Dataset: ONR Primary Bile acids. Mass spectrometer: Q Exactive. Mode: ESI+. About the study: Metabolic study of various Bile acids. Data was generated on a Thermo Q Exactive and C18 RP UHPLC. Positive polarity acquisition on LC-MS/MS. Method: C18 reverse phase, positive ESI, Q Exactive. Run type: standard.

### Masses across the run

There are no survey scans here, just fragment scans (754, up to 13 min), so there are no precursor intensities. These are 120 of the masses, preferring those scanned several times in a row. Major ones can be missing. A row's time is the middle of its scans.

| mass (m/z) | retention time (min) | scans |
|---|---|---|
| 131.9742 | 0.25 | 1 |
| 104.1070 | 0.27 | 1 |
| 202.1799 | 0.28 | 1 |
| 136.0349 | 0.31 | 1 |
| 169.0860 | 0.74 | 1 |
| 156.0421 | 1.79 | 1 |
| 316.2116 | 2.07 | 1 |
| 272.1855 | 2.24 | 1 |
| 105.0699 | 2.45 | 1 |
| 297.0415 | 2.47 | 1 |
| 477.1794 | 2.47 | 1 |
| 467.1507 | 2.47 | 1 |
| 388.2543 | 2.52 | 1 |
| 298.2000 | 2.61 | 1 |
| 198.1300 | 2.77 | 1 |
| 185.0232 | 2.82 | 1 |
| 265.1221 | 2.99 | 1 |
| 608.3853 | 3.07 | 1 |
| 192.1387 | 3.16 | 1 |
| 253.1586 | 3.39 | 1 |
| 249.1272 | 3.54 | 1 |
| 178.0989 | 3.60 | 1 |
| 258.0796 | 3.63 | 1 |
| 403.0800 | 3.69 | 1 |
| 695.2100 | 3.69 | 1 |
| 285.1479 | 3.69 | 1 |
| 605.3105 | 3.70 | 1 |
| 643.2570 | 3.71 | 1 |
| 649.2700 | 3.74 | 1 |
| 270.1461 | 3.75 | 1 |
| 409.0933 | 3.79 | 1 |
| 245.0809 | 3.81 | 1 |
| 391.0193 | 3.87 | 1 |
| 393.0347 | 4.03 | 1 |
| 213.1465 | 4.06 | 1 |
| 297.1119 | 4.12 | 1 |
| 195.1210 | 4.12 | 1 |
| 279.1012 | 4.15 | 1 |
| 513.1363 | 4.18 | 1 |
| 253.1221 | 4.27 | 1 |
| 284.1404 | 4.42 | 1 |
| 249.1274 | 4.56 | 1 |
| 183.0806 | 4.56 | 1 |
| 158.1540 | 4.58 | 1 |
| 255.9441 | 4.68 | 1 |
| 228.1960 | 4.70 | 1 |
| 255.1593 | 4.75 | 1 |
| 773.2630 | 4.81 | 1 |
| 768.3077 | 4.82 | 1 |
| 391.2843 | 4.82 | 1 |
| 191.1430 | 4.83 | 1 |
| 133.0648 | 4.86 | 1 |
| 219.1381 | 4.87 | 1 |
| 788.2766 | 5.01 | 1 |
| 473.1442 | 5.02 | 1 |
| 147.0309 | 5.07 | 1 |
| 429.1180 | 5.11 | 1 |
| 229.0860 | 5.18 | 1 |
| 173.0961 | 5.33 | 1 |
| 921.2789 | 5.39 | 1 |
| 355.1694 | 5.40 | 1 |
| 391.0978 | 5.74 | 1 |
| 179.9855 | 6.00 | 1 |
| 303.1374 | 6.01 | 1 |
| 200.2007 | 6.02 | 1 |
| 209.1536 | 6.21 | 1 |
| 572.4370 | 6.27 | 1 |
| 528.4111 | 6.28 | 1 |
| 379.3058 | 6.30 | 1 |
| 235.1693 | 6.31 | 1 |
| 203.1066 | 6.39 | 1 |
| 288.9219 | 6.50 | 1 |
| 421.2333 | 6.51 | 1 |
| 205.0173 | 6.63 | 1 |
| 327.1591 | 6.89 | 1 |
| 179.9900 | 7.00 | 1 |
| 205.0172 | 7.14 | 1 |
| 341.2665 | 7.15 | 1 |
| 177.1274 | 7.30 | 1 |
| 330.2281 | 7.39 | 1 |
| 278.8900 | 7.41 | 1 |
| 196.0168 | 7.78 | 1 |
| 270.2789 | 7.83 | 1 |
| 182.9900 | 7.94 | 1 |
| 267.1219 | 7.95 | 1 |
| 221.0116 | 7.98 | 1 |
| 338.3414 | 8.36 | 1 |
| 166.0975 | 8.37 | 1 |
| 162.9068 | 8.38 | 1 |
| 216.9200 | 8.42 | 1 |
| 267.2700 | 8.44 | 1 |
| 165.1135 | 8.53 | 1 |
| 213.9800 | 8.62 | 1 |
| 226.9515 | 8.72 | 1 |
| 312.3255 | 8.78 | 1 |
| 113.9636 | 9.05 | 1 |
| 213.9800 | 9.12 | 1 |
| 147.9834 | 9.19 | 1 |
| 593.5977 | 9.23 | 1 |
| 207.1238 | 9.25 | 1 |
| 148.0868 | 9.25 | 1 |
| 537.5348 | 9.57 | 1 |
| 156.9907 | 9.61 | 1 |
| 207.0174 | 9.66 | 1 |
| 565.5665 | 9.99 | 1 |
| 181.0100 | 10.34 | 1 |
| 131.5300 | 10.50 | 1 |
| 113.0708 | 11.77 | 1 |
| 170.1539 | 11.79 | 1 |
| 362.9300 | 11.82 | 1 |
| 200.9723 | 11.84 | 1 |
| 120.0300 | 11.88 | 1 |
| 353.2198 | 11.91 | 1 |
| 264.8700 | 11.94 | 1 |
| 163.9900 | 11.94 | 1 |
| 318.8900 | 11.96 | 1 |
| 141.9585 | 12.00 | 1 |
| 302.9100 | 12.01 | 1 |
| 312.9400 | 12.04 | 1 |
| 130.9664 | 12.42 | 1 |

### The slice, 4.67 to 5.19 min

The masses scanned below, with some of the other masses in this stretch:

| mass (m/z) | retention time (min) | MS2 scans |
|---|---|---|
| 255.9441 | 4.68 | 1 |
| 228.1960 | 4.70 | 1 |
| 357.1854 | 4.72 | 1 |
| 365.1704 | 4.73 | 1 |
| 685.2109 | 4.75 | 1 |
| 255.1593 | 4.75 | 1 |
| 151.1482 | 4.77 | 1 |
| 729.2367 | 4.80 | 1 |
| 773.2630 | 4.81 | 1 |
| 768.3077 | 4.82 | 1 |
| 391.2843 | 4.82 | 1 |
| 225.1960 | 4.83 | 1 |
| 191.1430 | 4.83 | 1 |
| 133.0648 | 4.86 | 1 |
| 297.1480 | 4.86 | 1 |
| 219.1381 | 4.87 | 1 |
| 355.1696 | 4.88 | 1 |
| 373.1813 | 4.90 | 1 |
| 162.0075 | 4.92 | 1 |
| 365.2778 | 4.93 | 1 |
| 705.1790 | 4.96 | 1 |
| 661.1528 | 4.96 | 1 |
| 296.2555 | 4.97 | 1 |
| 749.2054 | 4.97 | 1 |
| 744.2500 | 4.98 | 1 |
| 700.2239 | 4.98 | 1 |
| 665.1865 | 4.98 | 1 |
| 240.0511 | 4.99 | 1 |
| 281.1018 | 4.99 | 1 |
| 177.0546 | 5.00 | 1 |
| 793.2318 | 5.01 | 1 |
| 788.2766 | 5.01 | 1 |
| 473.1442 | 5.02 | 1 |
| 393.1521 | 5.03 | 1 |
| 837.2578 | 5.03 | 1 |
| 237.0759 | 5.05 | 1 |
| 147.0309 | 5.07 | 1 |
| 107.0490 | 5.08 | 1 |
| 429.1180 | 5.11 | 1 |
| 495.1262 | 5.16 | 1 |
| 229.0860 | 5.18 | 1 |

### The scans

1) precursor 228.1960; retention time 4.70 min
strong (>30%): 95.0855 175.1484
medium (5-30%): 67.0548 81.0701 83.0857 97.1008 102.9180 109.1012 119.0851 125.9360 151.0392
Composition C13H26NO2+; not identified further. (p = 1.00).
Annotated peaks:
  67.0548 = C5H7+ (loss of C8H19NO2)
  81.0701 = C6H9+ (loss of C7H17NO2)
  83.0857 = C6H11+ (loss of C7H15NO2)
  95.0855 = C7H11+ (loss of C6H15NO2)
  97.1008 = C7H13+ (loss of C6H13NO2)
  109.1012 = C8H13+ (loss of C5H13NO2)
  119.0851 = C9H11+
  175.1484 = C13H19+ (loss of 2 H2O + NH3)

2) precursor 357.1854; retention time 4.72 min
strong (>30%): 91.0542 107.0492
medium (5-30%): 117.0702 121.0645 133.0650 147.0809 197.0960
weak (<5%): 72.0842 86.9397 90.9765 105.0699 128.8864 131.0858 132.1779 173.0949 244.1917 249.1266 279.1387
Tentative formulas, best first: C25H25O2+, score 0.64. Assuming C25H25O2+: assigned ions: 249.1266 C18H17O+, 197.0960 C14H13O+, 147.0809 C10H11O+, 133.0650 C9H9O+, 121.0645 C8H9O+, 117.0702 C9H9+, 107.0492 C7H7O+, 105.0699 C8H9+, 91.0542 C7H7+.

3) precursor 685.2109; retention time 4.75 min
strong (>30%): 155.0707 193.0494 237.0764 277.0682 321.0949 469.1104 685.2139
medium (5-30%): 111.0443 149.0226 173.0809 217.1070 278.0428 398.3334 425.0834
Low-mass fragments fit 155.0707 C8H11O3+, 111.0443 C6H7O2+.

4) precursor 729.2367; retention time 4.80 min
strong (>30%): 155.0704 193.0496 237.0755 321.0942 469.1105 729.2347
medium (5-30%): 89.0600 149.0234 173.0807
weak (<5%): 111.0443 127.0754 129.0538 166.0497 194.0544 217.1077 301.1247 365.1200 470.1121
Low-mass fragments fit 155.0704 C8H11O3+, 89.0600 C4H9O2+.

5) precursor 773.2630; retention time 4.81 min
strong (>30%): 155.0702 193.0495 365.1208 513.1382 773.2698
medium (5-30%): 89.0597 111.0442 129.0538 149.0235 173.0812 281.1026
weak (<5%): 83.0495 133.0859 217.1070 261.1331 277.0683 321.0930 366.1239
Low-mass fragments fit 155.0702 C8H11O3+, 111.0442 C6H7O2+, 89.0597 C4H9O2+.

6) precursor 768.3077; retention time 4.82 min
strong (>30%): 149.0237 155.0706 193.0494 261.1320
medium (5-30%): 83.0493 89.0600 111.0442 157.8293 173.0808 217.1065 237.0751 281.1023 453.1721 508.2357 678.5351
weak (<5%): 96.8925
Low-mass fragments fit 155.0706 C8H11O3+, 111.0442 C6H7O2+, 89.0600 C4H9O2+, 83.0493 C5H7O+.

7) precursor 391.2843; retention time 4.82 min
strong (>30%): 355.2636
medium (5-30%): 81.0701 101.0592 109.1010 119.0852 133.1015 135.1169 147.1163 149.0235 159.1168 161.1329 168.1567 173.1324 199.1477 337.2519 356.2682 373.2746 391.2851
Composition C24H39O4+; not identified further. (p = 1.00). Class: Steroids and steroid derivatives.
Annotated peaks:
  81.0701 = C6H9+
  101.0592 = C5H9O2+
  109.1010 = C8H13+
  119.0852 = C9H11+
  133.1015 = C10H13+
  135.1169 = C10H15+
  147.1163 = C11H15+
  149.0235 = C8H5O3+
  159.1168 = C12H15+
  161.1329 = C12H17+
  173.1324 = C13H17+
  199.1477 = C15H19+ (loss of C9H20O4)
  337.2519 = C24H33O+ (loss of 3 H2O)
  355.2636 = C24H35O2+ (loss of 2 H2O)
  373.2746 = C24H37O3+ (loss of H2O)
  391.2851 = precursor

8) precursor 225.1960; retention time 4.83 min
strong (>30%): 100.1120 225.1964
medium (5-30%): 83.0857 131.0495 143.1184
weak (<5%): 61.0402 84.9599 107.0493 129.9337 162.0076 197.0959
Likely Dicyclohexylurea, O=C(NC1CCCCC1)NC1CCCCC1 (C13H24N2O, [M+H]+). (p = 0.86). Class: Organic carbonic acids and derivatives.
Annotated peaks:
  83.0857 = C6H11+ (loss of C7H14N2O)
  100.1120 = C6H14N+ (loss of C7H11NO)
  107.0493 = C7H7O+
  143.1184 = C7H15N2O+ (loss of C6H10)
  225.1964 = precursor
Candidates for C13H24N2O [M+H]+, with the chance of each:
  0.86 Dicyclohexylurea, O=C(NC1CCCCC1)NC1CCCCC1
  0.14 other

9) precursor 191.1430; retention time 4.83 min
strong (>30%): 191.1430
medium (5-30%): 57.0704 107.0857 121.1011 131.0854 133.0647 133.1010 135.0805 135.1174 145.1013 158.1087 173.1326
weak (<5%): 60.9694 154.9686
Composition C13H19O+; not identified further. (p = 1.00).
Annotated peaks:
  57.0704 = C4H9+ (loss of C9H10O)
  107.0857 = C8H11+ (loss of C5H8O)
  121.1011 = C9H13+ (loss of C4H6O)
  131.0854 = C10H11+ (loss of C3H8O)
  133.0647 = C9H9O+ (loss of C4H10)
  133.1010 = C10H13+ (loss of C3H6O)
  135.0805 = C9H11O+ (loss of C4H8)
  135.1174 = C10H15+ (loss of C3H4O)
  145.1013 = C11H13+ (loss of C2H6O)
  158.1087 = C12H14+•
  173.1326 = C13H17+ (loss of H2O)
  191.1430 = precursor

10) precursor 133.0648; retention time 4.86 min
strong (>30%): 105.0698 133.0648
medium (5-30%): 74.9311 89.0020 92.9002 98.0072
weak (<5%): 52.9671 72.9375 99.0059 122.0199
Tentative composition C9H9O+. The call may need more than this one scan. (p = 0.81).
Annotated peaks:
  105.0698 = C8H9+ (loss of CO)
  133.0648 = precursor

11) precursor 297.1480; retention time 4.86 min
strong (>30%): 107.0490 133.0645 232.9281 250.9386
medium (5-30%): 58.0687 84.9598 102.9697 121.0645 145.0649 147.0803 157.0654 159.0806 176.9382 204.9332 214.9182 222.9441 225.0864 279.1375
Tentative composition C19H21O3+. Some main peaks are unassigned, so the spectrum may be mixed.

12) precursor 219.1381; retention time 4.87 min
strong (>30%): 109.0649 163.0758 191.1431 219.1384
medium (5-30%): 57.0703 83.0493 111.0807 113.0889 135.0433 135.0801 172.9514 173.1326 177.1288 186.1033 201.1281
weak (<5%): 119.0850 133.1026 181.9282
Composition C14H19O2+; not identified further. (p = 1.00).
Annotated peaks:
  57.0703 = C4H9+ (loss of C10H10O2)
  83.0493 = C5H7O+ (loss of C9H12O)
  109.0649 = C7H9O+ (loss of C7H10O)
  111.0807 = C7H11O+ (loss of C7H8O)
  119.0850 = C9H11+ (loss of C5H8O2)
  135.0433 = C8H7O2+ (loss of C6H12)
  135.0801 = C9H11O+ (loss of C5H8O)
  163.0758 = C10H11O2+ (loss of C4H8)
  173.1326 = C13H17+ (loss of CH2O2)
  186.1033 = C13H14O+•
  191.1431 = C13H19O+ (loss of CO)
  201.1281 = C14H17O+ (loss of H2O)
  219.1384 = precursor

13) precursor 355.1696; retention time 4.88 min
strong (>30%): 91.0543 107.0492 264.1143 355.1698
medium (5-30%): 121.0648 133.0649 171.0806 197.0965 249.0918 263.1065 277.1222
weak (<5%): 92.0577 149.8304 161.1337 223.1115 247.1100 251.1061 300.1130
Tentative formulas, best first: C25H23O2+, score 0.84. Assuming C25H23O2+: peaks explained: 277.1222 C19H17O2+, 263.1065 C18H15O2+, 251.1061 C17H15O2+, 249.0918 C17H13O2+, 223.1115 C16H15O+, 197.0965 C14H13O+, 171.0806 C12H11O+, 133.0649 C9H9O+, 121.0648 C8H9O+, 107.0492 C7H7O+, 91.0543 C7H7+. Mass differences fit C6H6 to 277.1222.

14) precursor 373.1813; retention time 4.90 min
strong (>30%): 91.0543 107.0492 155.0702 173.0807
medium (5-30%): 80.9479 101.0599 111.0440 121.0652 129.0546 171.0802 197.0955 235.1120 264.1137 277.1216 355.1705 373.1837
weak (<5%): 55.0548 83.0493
Tentative formulas, best first: C13H29N2O10+, score 0.56. The first would be C13H28N2O10 as [M+H]+. Assuming C13H29N2O10+: fragment formulas: 355.1705 C13H27N2O9+, 173.0807 C8H13O4+, 171.0802 C12H11O+, 155.0702 C8H11O3+, 129.0546 C6H9O3+, 121.0652 C8H9O+, 111.0440 C6H7O2+, 107.0492 C7H7O+, 101.0599 C5H9O2+, 91.0543 C7H7+, 83.0493 C5H7O+, 55.0548 C4H7+. Mass differences fit H2O to 355.1705.

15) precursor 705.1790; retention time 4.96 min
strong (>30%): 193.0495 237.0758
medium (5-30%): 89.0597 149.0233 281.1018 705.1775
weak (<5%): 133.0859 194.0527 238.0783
Tentative formulas, best first: C36H33O15+, score 0.26. Low-mass fragments fit 89.0597 C4H9O2+.

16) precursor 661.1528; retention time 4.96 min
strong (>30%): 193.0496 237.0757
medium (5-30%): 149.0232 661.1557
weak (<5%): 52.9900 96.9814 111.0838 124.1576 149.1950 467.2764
Ion C32H30NaO14+, likely [M+Na]+ of C32H30O14; structure open. (p = 0.83). Class: Benzene and substituted derivatives.
Annotated peaks:
  149.0232 = C8H5O3+
  193.0496 = C10H9O4+
  237.0757 = C12H13O5+
  661.1557 = precursor
Candidates for C32H30O14 [M+Na]+, with the chance of each:
  0.46 O=C(OCCO)c1ccc(C(=O)OCCOC(=O)c2ccc(C(=O)OCCOC(=O)c3ccc(C(=O)OCCO)cc3)cc2)cc1
  0.03 O=C(OCCO)c1cccc(C(=O)OCCOC(=O)c2ccc(C(=O)OCCOC(=O)c3cccc(C(=O)OCCO)c3)cc2)c1
  0.51 other

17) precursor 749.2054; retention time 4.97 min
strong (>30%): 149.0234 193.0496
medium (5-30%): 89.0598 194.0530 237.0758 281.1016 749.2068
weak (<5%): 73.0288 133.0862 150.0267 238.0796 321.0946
Ion C36H38NaO16+, likely [M+Na]+ of C36H38O16; structure open. (p = 0.90). Class: Carboxylic acids and derivatives. This ion alone may not settle the call.
Annotated peaks:
  89.0598 = C4H9O2+
  149.0234 = C8H5O3+
  193.0496 = C10H9O4+
  237.0758 = C12H13O5+
  281.1016 = C14H17O6+
  749.2068 = precursor

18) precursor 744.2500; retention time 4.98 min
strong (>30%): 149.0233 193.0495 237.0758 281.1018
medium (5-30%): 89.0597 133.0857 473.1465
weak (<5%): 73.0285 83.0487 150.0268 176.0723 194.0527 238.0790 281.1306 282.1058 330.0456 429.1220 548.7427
Appears at about the same time as scan 17, and together they fit one molecule, C36H38O16, as [M+Na]+ there and [M+NH4]+ here. So this ion is probably C36H42NO16+.
Annotated peaks:
  89.0597 = C4H9O2+
  133.0857 = C6H13O3+
  149.0233 = C8H5O3+
  193.0495 = C10H9O4+
  237.0758 = C12H13O5+
  281.1018 = C14H17O6+

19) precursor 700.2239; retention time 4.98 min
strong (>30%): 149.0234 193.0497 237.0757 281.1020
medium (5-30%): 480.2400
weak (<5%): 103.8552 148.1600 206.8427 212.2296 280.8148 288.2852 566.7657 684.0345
Tentative formulas, best first: C34H38NO15+, score 0.61. The first would be C34H34O15 as [M+NH4]+. Assuming C34H38NO15+: assigned ions: 480.2400 C28H34NO6+, 281.1020 C14H17O6+, 237.0757 C12H13O5+, 193.0497 C10H9O4+, 149.0234 C8H5O3+.

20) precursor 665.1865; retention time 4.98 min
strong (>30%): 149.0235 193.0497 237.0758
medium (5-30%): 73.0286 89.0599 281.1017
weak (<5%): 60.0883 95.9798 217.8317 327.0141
Tentative formulas, best first: C34H33O14+, score 0.70; C22H37N2O21+, score 0.23. The first would be C34H32O14 as [M+H]+. Assuming C34H33O14+: assigned ions: 281.1017 C14H17O6+, 237.0758 C12H13O5+, 193.0497 C10H9O4+, 149.0235 C8H5O3+, 89.0599 C4H9O2+, 73.0286 C3H5O2+.

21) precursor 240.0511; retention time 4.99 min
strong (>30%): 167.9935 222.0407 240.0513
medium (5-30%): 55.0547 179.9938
Ion C11H14NOS2+, likely [M+H]+ of C11H13NOS2; structure open. (p = 0.99). Class: Benzothiazoles.
Annotated peaks:
  55.0547 = C4H7+ (loss of C7H7NOS2)
  167.9935 = C7H6NS2+ (loss of C4H8O)
  179.9938 = C8H6NS2+ (loss of C3H8O)
  222.0407 = C11H12NS2+ (loss of H2O)
  240.0513 = precursor
Candidates for C11H13NOS2 [M+H]+, with the chance of each:
  0.23 3-(1,3-benzothiazol-2-ylsulfanyl)butan-2-ol, CC(O)C(C)Sc1nc2ccccc2s1
  0.16 1-(1,3-benzothiazol-2-ylsulfanyl)butan-2-ol, CCC(O)CSc1nc2ccccc2s1
  0.05 4-(1,3-benzothiazol-2-ylsulfanyl)butan-2-ol, CC(O)CCSc1nc2ccccc2s1
  0.56 other

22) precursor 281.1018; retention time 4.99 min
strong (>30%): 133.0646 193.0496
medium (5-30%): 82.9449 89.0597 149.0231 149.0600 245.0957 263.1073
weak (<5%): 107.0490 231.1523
Tentative composition C14H17O6+. (p = 0.51).
Annotated peaks:
  89.0597 = C4H9O2+ (loss of C10H8O4)
  107.0490 = C7H7O+ (loss of C7H10O5)
  133.0646 = C9H9O+ (loss of C5H8O5)
  149.0231 = C8H5O3+ (loss of C6H12O3)
  149.0600 = C9H9O2+ (loss of C5H8O4)
  193.0496 = C10H9O4+ (loss of C4H8O2)

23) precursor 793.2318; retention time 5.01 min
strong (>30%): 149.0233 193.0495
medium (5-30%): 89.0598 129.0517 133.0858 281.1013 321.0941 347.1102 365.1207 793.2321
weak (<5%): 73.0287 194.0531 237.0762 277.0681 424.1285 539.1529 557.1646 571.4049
Ion C38H42NaO17+, likely [M+Na]+ of C38H42O17; structure open. (p = 0.91).
Annotated peaks:
  73.0287 = C3H5O2+
  89.0598 = C4H9O2+
  129.0517 = C4H10NaO3+
  133.0858 = C6H13O3+
  149.0233 = C8H5O3+
  193.0495 = C10H9O4+
  237.0762 = C12H13O5+
  277.0681 = C12H14NaO6+
  281.1013 = C14H17O6+
  321.0941 = C14H18NaO7+
  347.1102 = C16H20NaO7+
  365.1207 = C16H22NaO8+
  793.2321 = precursor

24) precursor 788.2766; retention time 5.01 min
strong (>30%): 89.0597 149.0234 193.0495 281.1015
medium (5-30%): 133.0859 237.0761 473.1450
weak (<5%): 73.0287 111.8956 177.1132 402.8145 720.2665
Appears at about the same time as scan 23, and together they fit one molecule, C38H42O17, as [M+Na]+ there and [M+NH4]+ here. So this ion is probably C38H46NO17+.
Annotated peaks:
  89.0597 = C4H9O2+
  133.0859 = C6H13O3+
  149.0234 = C8H5O3+
  193.0495 = C10H9O4+
  237.0761 = C12H13O5+
  281.1015 = C14H17O6+
  473.1450 = C24H25O10+

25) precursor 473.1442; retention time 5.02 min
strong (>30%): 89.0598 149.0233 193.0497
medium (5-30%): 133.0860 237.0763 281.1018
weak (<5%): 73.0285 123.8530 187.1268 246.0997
Tentative composition C24H25O10+. (p = 0.81).
Annotated peaks:
  73.0285 = C3H5O2+
  89.0598 = C4H9O2+
  133.0860 = C6H13O3+
  149.0233 = C8H5O3+
  193.0497 = C10H9O4+
  237.0763 = C12H13O5+
  281.1018 = C14H17O6+ (loss of C10H8O4)

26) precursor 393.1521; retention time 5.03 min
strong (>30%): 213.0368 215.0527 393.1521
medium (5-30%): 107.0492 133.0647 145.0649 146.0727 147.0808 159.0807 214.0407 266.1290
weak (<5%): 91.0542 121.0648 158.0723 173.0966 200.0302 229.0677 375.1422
Tentative formulas, best first: C18H26NaO8+, score 0.67. The first would be C18H26O8 as [M+Na]+. Assuming C18H26NaO8+: peaks explained: 215.0527 C7H12NaO6+, 213.0368 C7H10NaO6+, 159.0807 C11H11O+, 147.0808 C10H11O+, 145.0649 C10H9O+, 133.0647 C9H9O+, 107.0492 C7H7O+.

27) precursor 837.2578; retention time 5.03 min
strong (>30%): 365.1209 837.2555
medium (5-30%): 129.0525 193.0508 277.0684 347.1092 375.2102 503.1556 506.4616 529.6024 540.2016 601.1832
Ion C40H46NaO18+, likely [M+Na]+ of C40H46O18; structure open. (p = 0.94).
Annotated peaks:
  129.0525 = C4H10NaO3+
  277.0684 = C12H14NaO6+
  347.1092 = C16H20NaO7+
  365.1209 = C16H22NaO8+
  375.2102 = C29H27+
  503.1556 = C25H27O11+
  837.2555 = precursor
Candidates for C40H46O18 [M+Na]+, with the chance of each:
  0.14 O=C(OCCOCCO)c1ccccc1C(=O)OCCOCCOC(=O)c1ccccc1C(=O)OCCOCCOC(=O)c1ccccc1C(=O)OCCOCCO (in silico)
  0.04 COCC(O)COC(=O)c1ccccc1C(=O)OCCOCCOC(=O)c1ccccc1C(=O)OCCOCCOC(=O)c1ccccc1C(=O)OCC(O)COC (in silico)
  0.82 other

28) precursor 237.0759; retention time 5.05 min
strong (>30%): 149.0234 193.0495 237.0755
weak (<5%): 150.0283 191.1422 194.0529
Ion C12H13O5+, likely [M+H]+ of C12H12O5; structure open. (p = 0.87).
Annotated peaks:
  149.0234 = C8H5O3+ (loss of C4H8O2)
  193.0495 = C10H9O4+ (loss of C2H4O)
  237.0755 = precursor
Candidates, with the chance of each:
  0.13 O=C1OCCOCCOC(=O)c2cccc1c2 as [M+H]+
  0.12 O=C1OCCOCCOC(=O)c2ccc1cc2 as [M+H]+
  0.08 O=C1OCCOCCOC(=O)c2ccccc21 as [M+H]+
  0.06 Bis(2-Hydroxyethyl) terephthalate, O=C(OCCO)c1ccc(C(=O)OCCO)cc1 as [M+H-H2O]+
  0.61 other

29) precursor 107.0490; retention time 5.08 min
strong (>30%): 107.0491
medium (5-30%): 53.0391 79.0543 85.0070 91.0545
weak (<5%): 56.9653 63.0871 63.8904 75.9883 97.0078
Tentative composition C7H7O+. May be an in-source fragment.

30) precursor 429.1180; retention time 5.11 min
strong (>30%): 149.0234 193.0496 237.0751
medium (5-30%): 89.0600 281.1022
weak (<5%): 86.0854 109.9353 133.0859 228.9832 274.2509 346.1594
[M+H]+ of C22H20O9; a weak lead is O=C1OCCOCCOC(=O)c2ccccc2C(=O)OCCOC(=O)c2ccccc21 or something close to it. (p = 0.51). Class: Carboxylic acids and derivatives.
Annotated peaks:
  89.0600 = C4H9O2+
  133.0859 = C6H13O3+
  149.0234 = C8H5O3+
  193.0496 = C10H9O4+
  237.0751 = C12H13O5+ (loss of C10H8O4)
  281.1022 = C14H17O6+ (loss of C8H4O3)
Candidates, with the chance of each:
  0.42 O=C1OCCOCCOC(=O)c2ccccc2C(=O)OCCOC(=O)c2ccccc21 as [M+H]+
  0.11 O=C(O)c1ccccc1C(=O)OCCOCCOCCOC(=O)c1ccccc1C(=O)O as [M+H-H2O]+
  0.05 O=C1OCCOCCOC(=O)c2ccc(cc2)C(=O)OCCOC(=O)C2=C=C=C1CC2 as [M+H]+
  0.03 O=C1OCCOCCOC(=O)c2cccc(c2)C(=O)OCCOC(=O)c2cccc1c2 as [M+H]+
  0.39 other

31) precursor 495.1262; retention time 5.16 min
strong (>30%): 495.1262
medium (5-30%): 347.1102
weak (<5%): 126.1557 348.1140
Tentative composition C24H24NaO10+. (p = 0.82).
Annotated peaks:
  347.1102 = C16H20NaO7+ (loss of C8H4O3)
  495.1262 = precursor

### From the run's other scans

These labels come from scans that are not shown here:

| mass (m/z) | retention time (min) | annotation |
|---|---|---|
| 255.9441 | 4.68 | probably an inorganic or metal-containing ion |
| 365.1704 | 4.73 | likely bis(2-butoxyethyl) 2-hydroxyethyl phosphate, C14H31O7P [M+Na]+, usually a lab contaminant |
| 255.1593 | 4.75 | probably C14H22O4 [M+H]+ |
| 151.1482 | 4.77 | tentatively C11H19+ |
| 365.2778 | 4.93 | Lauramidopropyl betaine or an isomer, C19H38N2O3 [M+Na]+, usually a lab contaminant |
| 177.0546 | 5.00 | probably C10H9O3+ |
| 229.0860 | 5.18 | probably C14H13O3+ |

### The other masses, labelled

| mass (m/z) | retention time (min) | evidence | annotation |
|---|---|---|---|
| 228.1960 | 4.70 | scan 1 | C13H26NO2+ |
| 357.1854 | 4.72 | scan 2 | unlabelled |
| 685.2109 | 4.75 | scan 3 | unlabelled |
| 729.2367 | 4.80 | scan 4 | unlabelled |
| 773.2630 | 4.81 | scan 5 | unlabelled |
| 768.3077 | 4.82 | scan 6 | unlabelled |
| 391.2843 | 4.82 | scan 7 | C24H39O4+ |
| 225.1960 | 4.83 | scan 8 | likely Dicyclohexylurea, C13H24N2O [M+H]+, usually a lab contaminant |
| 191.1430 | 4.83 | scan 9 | C13H19O+ |
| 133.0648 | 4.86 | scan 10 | tentatively C9H9O+ |
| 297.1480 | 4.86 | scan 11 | tentatively C19H21O3+ (the spectrum may be mixed) |
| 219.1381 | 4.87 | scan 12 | C14H19O2+ |
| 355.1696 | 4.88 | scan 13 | unlabelled |
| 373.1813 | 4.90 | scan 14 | unlabelled |
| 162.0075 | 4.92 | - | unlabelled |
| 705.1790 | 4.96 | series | likely a PEG-type polymer or detergent, in a series 44.026 Da apart in neutral mass |
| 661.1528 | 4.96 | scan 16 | probably C32H30O14 [M+Na]+, in a PEG-type series, so probably a contaminant |
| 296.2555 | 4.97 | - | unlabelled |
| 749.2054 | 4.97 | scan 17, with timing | probably [M+Na]+ of the molecule that gives 744.2500 (C36H38O16) |
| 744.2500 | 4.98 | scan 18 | probably C36H38O16 [M+NH4]+ |
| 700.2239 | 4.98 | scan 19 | unlabelled |
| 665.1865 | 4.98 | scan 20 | unlabelled |
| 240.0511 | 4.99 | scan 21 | probably C11H13NOS2 [M+H]+ |
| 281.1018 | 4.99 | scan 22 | tentatively C14H17O6+ |
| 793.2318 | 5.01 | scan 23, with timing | probably [M+Na]+ of the molecule that gives 788.2766 (C38H42O17) |
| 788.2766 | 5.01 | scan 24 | probably C38H42O17 [M+NH4]+ |
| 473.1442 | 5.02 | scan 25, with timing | probably [2M+H]+ of the molecule that gives 237.0759 (C12H12O5) |
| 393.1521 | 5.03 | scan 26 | unlabelled |
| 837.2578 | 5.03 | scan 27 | probably C40H46O18 [M+Na]+, in a PEG-type series, so probably a contaminant |
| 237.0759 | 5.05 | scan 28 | probably C12H12O5 [M+H]+ |
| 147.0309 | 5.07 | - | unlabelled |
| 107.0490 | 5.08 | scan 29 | tentatively C7H7O+ |
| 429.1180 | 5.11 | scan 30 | tentatively O=C1OCCOCCOC(=O)c2ccccc2C(=O)OCCOC(=O)c2ccccc21 or an isomer, C22H20O9 [M+H]+, usually a lab contaminant |
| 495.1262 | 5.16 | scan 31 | tentatively C24H24NaO10+ |

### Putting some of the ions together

- At 4.98 min, 2 masses probably come from one molecule, C36H38O16: 744.2500 [M+NH4]+ and 749.2054 [M+Na]+.
- At 5.01 min, 2 masses probably come from one molecule, C38H42O17: 788.2766 [M+NH4]+ and 793.2318 [M+Na]+.
- At 5.05 min, 2 masses probably come from one molecule, C12H12O5: 237.0759 [M+H]+ and 473.1442 [2M+H]+.